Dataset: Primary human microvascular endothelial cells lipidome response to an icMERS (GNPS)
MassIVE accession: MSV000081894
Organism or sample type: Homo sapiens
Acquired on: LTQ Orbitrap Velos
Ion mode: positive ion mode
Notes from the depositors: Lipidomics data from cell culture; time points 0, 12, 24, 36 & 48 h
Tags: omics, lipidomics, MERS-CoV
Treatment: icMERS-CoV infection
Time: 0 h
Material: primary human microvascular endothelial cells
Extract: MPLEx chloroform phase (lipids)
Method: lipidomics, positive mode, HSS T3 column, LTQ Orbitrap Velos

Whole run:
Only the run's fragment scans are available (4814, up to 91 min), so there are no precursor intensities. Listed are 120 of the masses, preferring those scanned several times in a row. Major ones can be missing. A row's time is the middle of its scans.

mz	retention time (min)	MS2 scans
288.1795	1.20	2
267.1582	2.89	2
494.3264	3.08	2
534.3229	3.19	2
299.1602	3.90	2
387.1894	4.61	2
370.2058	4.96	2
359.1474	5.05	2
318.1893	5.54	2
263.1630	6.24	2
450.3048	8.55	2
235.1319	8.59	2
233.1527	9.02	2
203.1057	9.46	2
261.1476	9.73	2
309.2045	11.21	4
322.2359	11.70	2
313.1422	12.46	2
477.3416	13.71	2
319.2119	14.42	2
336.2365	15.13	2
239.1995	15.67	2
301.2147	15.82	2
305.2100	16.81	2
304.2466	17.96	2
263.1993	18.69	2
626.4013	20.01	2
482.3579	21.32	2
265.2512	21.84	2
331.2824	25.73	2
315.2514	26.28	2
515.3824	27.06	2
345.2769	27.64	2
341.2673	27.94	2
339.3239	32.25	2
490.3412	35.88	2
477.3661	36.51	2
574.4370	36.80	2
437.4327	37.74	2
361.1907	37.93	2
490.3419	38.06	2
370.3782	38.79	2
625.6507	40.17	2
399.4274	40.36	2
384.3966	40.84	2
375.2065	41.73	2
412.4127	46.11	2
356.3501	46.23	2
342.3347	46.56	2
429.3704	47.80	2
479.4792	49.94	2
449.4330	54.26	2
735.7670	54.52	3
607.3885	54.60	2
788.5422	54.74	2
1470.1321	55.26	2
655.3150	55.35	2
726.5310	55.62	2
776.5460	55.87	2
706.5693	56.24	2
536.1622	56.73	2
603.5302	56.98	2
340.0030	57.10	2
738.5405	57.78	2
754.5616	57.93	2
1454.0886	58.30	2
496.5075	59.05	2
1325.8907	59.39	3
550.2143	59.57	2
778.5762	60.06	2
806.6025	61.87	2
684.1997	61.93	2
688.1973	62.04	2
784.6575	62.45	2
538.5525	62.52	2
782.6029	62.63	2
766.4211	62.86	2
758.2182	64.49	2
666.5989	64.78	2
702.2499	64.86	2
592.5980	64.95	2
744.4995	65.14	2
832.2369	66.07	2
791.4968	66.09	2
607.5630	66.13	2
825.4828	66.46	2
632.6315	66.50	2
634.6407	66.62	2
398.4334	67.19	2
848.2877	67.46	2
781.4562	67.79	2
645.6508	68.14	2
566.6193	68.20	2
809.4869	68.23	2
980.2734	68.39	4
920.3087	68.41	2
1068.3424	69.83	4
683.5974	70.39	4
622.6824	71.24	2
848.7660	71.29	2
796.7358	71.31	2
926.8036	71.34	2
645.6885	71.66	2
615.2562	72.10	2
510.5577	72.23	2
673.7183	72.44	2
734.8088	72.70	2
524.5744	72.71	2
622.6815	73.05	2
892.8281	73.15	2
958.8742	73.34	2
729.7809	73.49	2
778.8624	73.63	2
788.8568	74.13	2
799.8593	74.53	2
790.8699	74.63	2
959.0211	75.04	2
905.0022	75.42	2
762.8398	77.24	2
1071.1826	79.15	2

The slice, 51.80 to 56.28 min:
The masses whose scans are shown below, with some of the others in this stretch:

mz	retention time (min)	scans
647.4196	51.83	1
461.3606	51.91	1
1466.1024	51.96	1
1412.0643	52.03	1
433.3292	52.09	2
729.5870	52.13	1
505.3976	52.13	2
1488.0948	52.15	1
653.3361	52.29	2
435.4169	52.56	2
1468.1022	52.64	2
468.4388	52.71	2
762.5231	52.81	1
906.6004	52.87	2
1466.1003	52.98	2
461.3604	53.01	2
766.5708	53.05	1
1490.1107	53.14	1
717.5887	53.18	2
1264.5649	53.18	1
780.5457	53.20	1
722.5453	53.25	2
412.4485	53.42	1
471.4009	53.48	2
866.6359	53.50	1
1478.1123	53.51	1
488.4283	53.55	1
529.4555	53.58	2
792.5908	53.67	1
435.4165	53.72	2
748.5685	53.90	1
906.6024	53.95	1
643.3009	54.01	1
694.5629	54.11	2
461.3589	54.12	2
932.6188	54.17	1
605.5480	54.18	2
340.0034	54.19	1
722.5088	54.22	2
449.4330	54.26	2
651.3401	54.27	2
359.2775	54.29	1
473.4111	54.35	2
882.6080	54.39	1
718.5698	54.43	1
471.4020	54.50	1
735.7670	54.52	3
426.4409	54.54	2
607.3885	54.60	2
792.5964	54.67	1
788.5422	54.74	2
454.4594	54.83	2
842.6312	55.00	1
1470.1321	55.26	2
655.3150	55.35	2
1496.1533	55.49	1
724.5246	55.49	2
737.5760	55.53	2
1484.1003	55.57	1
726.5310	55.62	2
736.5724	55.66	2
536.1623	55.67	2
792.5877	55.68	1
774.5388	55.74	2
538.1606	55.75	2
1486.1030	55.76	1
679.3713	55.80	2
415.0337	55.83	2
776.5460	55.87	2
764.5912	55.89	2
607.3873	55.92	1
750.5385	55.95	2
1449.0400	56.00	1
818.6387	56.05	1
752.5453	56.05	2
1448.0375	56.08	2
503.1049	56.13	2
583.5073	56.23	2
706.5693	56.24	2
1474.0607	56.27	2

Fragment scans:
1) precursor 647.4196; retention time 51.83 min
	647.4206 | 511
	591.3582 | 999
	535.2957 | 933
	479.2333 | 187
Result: Neutral losses: C4H8 to 591.3582. Tentative formulas, best first: C41H60O4P+ 0.37.

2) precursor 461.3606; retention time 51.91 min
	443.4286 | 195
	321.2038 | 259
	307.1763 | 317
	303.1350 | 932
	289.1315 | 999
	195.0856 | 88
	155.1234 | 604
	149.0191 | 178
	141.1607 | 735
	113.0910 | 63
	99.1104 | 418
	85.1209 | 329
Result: Ion formula C29H49O4+; adduct and structure open. This scan alone may not settle the call. Some main peaks are unassigned, so the spectrum may be mixed.

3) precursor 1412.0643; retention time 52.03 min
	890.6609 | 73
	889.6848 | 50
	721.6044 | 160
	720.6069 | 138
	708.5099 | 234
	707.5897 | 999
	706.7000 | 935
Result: Best ion formula, uncertain: C76H153N2O16P2+. This ion alone may not settle the call. Some main peaks are unassigned, so the spectrum may be mixed.

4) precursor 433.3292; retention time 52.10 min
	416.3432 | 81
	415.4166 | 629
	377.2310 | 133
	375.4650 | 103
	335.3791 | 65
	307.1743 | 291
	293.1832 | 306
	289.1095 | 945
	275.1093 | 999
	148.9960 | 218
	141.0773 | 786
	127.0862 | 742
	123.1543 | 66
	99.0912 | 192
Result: Ion formula C27H45O4+; adduct and structure open. This scan alone may not settle the call. Some main peaks are unassigned, so the spectrum may be mixed.

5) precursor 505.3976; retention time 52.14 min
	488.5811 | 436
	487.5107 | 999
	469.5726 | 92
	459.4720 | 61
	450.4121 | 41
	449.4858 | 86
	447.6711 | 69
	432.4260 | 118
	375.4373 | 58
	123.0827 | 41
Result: Best ion formula, uncertain: C30H53N2O4+. This scan alone may not settle the call.

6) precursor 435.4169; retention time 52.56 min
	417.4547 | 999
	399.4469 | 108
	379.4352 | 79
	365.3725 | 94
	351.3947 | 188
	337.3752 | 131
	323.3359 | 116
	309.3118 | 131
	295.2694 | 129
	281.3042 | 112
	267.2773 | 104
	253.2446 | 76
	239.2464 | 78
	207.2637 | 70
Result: Ion formula C29H55O2+; adduct and structure open. This scan alone may not settle the call. Some main peaks are unassigned, so the spectrum may be mixed.

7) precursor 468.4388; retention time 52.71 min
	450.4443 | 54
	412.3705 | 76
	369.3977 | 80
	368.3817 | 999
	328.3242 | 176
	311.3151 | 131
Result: Ion formula C29H58NO3+; adduct and structure open. This scan alone may not settle the call. Some main peaks are unassigned, so the spectrum may be mixed.

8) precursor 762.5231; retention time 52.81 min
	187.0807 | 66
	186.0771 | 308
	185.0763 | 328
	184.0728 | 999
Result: Likely formula C40H76NO10P ([M+H]+, ion C40H77NO10P+). Likely class: Glycerophospholipids.
Fragment ions: 184.0728 C5H15NO4P+

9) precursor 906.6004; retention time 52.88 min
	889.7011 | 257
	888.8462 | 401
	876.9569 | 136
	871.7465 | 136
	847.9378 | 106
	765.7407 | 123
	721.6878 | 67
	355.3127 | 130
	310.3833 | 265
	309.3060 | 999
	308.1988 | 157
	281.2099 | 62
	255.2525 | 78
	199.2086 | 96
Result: Best ion formula, uncertain: C47H89NO13P+. This scan alone may not settle the call. Some main peaks are unassigned, so the spectrum may be mixed.

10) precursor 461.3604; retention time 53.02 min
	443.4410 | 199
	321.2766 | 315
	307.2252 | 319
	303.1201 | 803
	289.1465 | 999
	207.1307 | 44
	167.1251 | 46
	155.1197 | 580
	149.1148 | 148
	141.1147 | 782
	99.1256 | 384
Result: Ion formula C29H49O4+; adduct and structure open. This scan alone may not settle the call. Some main peaks are unassigned, so the spectrum may be mixed.

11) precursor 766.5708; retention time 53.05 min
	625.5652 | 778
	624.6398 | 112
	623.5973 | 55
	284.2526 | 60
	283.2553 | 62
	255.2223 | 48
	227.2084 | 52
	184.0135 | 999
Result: Best ion formula, uncertain: C44H81NO7P+. This scan alone may not settle the call.

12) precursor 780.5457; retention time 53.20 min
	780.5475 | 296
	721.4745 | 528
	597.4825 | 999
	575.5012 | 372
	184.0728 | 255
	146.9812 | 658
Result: Likely formula C42H80NO8P ([M+Na]+, ion C42H80NNaO8P+).
Fragment ions: 780.5475 C42H80NNaO8P+ (precursor); 721.4745 C39H71NaO8P+ (loss of C3H9N); 146.9812 C2H5NaO4P+

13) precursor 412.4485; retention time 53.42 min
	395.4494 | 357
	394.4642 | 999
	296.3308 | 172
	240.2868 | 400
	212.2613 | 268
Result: Best ion formula, uncertain: C27H58NO+. This scan alone may not settle the call.

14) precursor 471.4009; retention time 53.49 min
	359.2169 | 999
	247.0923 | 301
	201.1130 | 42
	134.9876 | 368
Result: Best ion formula, uncertain: C28H55O5+. This scan alone may not settle the call. Some main peaks are unassigned, so the spectrum may be mixed.

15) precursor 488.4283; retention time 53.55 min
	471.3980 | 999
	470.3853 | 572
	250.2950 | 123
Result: Best ion formula, uncertain: C28H58NO5+. This scan alone may not settle the call.

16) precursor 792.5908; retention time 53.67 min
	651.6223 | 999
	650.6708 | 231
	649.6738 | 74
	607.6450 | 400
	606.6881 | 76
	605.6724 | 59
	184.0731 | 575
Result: Level 3: PC O-38:6 | C46H82NO7P | [M+H]+. Only the total of carbons and double bonds is known.
Fragment ions: 184.0731 C5H15NO4P+

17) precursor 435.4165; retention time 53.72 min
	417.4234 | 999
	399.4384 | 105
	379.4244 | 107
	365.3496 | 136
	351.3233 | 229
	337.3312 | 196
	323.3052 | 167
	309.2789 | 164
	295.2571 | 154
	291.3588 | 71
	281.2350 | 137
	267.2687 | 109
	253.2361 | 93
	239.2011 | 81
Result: Ion formula C29H55O2+; adduct and structure open. This scan alone may not settle the call. Some main peaks are unassigned, so the spectrum may be mixed.

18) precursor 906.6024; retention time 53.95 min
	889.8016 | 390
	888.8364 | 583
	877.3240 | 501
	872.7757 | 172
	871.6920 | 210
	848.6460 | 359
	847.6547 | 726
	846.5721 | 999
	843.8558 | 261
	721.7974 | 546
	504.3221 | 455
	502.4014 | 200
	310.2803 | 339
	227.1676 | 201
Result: Best ion formula, uncertain: C47H89NO13P+. This scan alone may not settle the call. Some main peaks are unassigned, so the spectrum may be mixed.

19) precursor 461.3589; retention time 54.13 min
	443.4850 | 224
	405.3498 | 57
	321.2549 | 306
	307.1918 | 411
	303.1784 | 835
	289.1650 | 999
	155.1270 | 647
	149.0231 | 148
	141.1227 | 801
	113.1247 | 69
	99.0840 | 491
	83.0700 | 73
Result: Ion formula C29H49O4+; adduct and structure open. This scan alone may not settle the call. Some main peaks are unassigned, so the spectrum may be mixed.

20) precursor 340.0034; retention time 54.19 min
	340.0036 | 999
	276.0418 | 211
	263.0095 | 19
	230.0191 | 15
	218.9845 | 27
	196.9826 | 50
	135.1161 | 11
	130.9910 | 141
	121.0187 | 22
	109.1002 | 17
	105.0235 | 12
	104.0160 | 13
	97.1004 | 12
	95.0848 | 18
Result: Small ions: 135.1161 C10H15+, 109.1002 C8H13+, 97.1004 C7H13+, 95.0848 C7H11+. Tentative formulas, best first: C12H10N3O5S2+ 0.43.

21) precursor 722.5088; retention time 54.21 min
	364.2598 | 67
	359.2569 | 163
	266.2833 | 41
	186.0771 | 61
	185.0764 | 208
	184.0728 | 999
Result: Ion formula C41H73NO7P+; adduct and structure open. Likely class: Glycerophospholipids.
Fragment ions: 364.2598 C18H39NO4P+; 359.2569 C23H35O3+; 266.2833 C18H36N+; 184.0728 C5H15NO4P+

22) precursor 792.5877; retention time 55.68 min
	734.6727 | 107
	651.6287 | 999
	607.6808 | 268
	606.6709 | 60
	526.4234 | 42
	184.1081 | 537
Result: Probably PC 38:4, C46H84NO8P, as [M+H-H2O]+.
Fragment ions: 184.1081 C6H19NO3P+

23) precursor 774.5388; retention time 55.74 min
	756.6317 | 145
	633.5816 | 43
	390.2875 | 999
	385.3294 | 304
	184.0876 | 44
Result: Ion formula C45H77NO7P+; adduct and structure open. Likely class: Glycerophospholipids. This scan alone may not settle the call.
Fragment ions: 385.3294 C23H45O4+

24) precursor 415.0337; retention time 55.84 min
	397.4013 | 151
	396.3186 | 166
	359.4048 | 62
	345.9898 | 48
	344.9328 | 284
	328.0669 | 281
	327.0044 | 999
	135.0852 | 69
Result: Reads as inorganic or metal-containing ion. This scan alone may not settle the call.

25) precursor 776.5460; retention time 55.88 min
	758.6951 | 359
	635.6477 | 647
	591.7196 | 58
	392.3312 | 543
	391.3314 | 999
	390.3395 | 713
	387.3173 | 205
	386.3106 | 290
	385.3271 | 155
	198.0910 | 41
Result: Best ion formula, uncertain: C45H77NO7P+. Likely class: Glycerophospholipids. The selected precursor is its M+2 isotope peak.

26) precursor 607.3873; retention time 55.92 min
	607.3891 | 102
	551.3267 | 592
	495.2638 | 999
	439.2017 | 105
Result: Likely formula C38H55O4P ([M+H]+, ion C38H56O4P+).
Fragment ions: 607.3891 C38H56O4P+ (precursor); 551.3267 C34H48O4P+ (loss of C4H8); 495.2638 C30H40O4P+; 439.2017 C26H32O4P+
Candidates for C38H55O4P [M+H]+, with the chance of each: CC(C)(C)c1ccc(OP(=O)(Oc2ccc(C(C)(C)C)cc2C(C)(C)C)Oc2ccc(C(C)(C)C)cc2C(C)(C)C)cc1 (in silico) 0.16; (2-tert-butylphenyl) bis(2,4-ditert-butylphenyl) phosphate, CC(C)(C)c1ccc(OP(=O)(Oc2ccccc2C(C)(C)C)Oc2ccc(C(C)(C)C)cc2C(C)(C)C)c(C(C)(C)C)c1 0.04; not listed 0.80

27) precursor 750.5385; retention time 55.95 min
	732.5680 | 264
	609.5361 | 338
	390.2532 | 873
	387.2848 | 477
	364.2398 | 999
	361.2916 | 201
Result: Likely formula C43H76NO7P ([M+H]+, ion C43H77NO7P+). Likely class: Glycerophospholipids. This scan alone may not settle the call.
Fragment ions: 609.5361 C38H74O3P+

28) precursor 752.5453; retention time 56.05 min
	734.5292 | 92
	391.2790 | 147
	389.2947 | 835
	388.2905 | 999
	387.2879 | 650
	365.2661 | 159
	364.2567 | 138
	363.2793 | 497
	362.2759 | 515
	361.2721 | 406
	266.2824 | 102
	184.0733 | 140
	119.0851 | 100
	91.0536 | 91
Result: Small ions: 119.0851 C9H11+, 91.0536 C7H7+.

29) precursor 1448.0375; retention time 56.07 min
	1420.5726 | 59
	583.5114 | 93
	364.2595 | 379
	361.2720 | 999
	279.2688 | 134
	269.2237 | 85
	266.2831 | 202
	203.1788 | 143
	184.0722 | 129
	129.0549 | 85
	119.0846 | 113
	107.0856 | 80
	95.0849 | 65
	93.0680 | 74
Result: A weak lead: PE O-36:5, C41H74NO7P, [2M+H]+. This ion alone may not settle the call.
Fragment ions: 364.2595 C18H39NO4P+; 361.2720 C23H37O3+; 266.2831 C18H36N+; 203.1788 C15H23+; 184.0722 C5H15NO4P+; 129.0549 C6H9O3+; 119.0846 C9H11+; 107.0856 C8H11+; 95.0849 C7H11+

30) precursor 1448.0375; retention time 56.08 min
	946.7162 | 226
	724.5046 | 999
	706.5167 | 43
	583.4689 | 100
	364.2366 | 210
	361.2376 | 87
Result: Best ion formula, uncertain: C82H149N2O14P2+. This ion alone may not settle the call. Some main peaks are unassigned, so the spectrum may be mixed.

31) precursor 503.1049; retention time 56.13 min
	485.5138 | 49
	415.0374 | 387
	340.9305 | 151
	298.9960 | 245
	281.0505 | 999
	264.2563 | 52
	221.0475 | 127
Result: Reads as siloxane background ion. This scan alone may not settle the call.

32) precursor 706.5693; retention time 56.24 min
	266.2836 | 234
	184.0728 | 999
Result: Probably PC O-31:0, C39H80NO7P, as [M+H]+.
Fragment ions: 266.2836 C18H36N+; 184.0728 C5H15NO4P+

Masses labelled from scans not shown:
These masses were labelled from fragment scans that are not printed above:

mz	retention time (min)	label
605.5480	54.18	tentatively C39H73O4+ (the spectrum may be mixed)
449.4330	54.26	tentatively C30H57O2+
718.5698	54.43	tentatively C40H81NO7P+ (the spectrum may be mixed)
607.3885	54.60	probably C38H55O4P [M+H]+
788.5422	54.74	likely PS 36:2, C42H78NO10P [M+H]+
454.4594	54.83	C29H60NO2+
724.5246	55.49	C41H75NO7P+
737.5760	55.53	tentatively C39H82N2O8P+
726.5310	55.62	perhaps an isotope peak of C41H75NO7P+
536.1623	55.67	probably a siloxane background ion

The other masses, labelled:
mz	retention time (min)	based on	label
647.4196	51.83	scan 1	unlabelled
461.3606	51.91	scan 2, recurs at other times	probably C29H49O4+ (the spectrum may be mixed) (perhaps background, or a peak's tail)
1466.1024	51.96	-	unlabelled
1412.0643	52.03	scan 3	tentatively C76H153N2O16P2+ (the spectrum may be mixed)
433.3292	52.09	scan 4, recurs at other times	probably C27H45O4+ (the spectrum may be mixed) (perhaps background, or a peak's tail)
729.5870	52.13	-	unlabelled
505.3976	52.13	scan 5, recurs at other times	tentatively C30H53N2O4+ (perhaps background, or a peak's tail)
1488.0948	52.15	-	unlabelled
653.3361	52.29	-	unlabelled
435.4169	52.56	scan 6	probably C29H55O2+ (the spectrum may be mixed)
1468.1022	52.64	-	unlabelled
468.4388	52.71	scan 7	probably C29H58NO3+ (the spectrum may be mixed)
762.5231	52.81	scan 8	probably C40H76NO10P [M+H]+
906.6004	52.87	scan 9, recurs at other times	tentatively C47H89NO13P+ (the spectrum may be mixed) (perhaps background, or a peak's tail)
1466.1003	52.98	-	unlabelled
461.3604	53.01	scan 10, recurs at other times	probably C29H49O4+ (the spectrum may be mixed) (perhaps background, or a peak's tail)
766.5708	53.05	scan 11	tentatively C44H81NO7P+
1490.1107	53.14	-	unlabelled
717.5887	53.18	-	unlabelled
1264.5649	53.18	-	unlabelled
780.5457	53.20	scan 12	probably C42H80NO8P [M+Na]+
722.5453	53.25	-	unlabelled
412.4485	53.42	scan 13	tentatively C27H58NO+
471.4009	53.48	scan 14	tentatively C28H55O5+ (the spectrum may be mixed)
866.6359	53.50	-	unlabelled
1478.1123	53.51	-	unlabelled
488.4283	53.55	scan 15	tentatively C28H58NO5+
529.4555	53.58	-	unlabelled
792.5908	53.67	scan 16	PC O-38:6, C46H82NO7P [M+H]+
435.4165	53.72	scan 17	probably C29H55O2+ (the spectrum may be mixed)
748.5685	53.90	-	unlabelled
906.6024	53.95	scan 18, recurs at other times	tentatively C47H89NO13P+ (the spectrum may be mixed) (perhaps background, or a peak's tail)
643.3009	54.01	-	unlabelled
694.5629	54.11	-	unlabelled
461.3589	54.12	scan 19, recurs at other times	probably C29H49O4+ (the spectrum may be mixed) (perhaps background, or a peak's tail)
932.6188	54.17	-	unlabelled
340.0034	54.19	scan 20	unlabelled
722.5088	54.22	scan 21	C41H73NO7P+
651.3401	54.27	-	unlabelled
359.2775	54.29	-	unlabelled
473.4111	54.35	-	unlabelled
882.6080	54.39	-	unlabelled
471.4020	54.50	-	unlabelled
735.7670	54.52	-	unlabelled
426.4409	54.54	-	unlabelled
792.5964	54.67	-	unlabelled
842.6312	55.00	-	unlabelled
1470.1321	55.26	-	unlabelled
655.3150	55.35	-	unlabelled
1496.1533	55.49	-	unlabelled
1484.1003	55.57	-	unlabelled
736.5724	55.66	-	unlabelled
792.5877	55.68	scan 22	likely PC 38:4, C46H84NO8P [M+H-H2O]+
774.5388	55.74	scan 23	probably C45H77NO7P+
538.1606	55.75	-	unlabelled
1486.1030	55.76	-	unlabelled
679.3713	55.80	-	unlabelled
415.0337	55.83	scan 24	probably an inorganic or metal-containing ion
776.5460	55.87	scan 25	perhaps an isotope peak of C45H77NO7P+
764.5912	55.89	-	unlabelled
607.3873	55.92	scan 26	probably C38H55O4P [M+H]+
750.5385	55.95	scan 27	probably C43H76NO7P [M+H]+
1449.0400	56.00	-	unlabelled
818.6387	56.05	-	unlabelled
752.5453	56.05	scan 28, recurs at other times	unlabelled (perhaps background, or a peak's tail)
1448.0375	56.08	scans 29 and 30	tentatively PE O-36:5, C41H74NO7P [2M+H]+
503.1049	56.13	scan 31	probably a siloxane background ion
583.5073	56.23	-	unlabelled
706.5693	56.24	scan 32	likely PC O-31:0, C39H80NO7P [M+H]+
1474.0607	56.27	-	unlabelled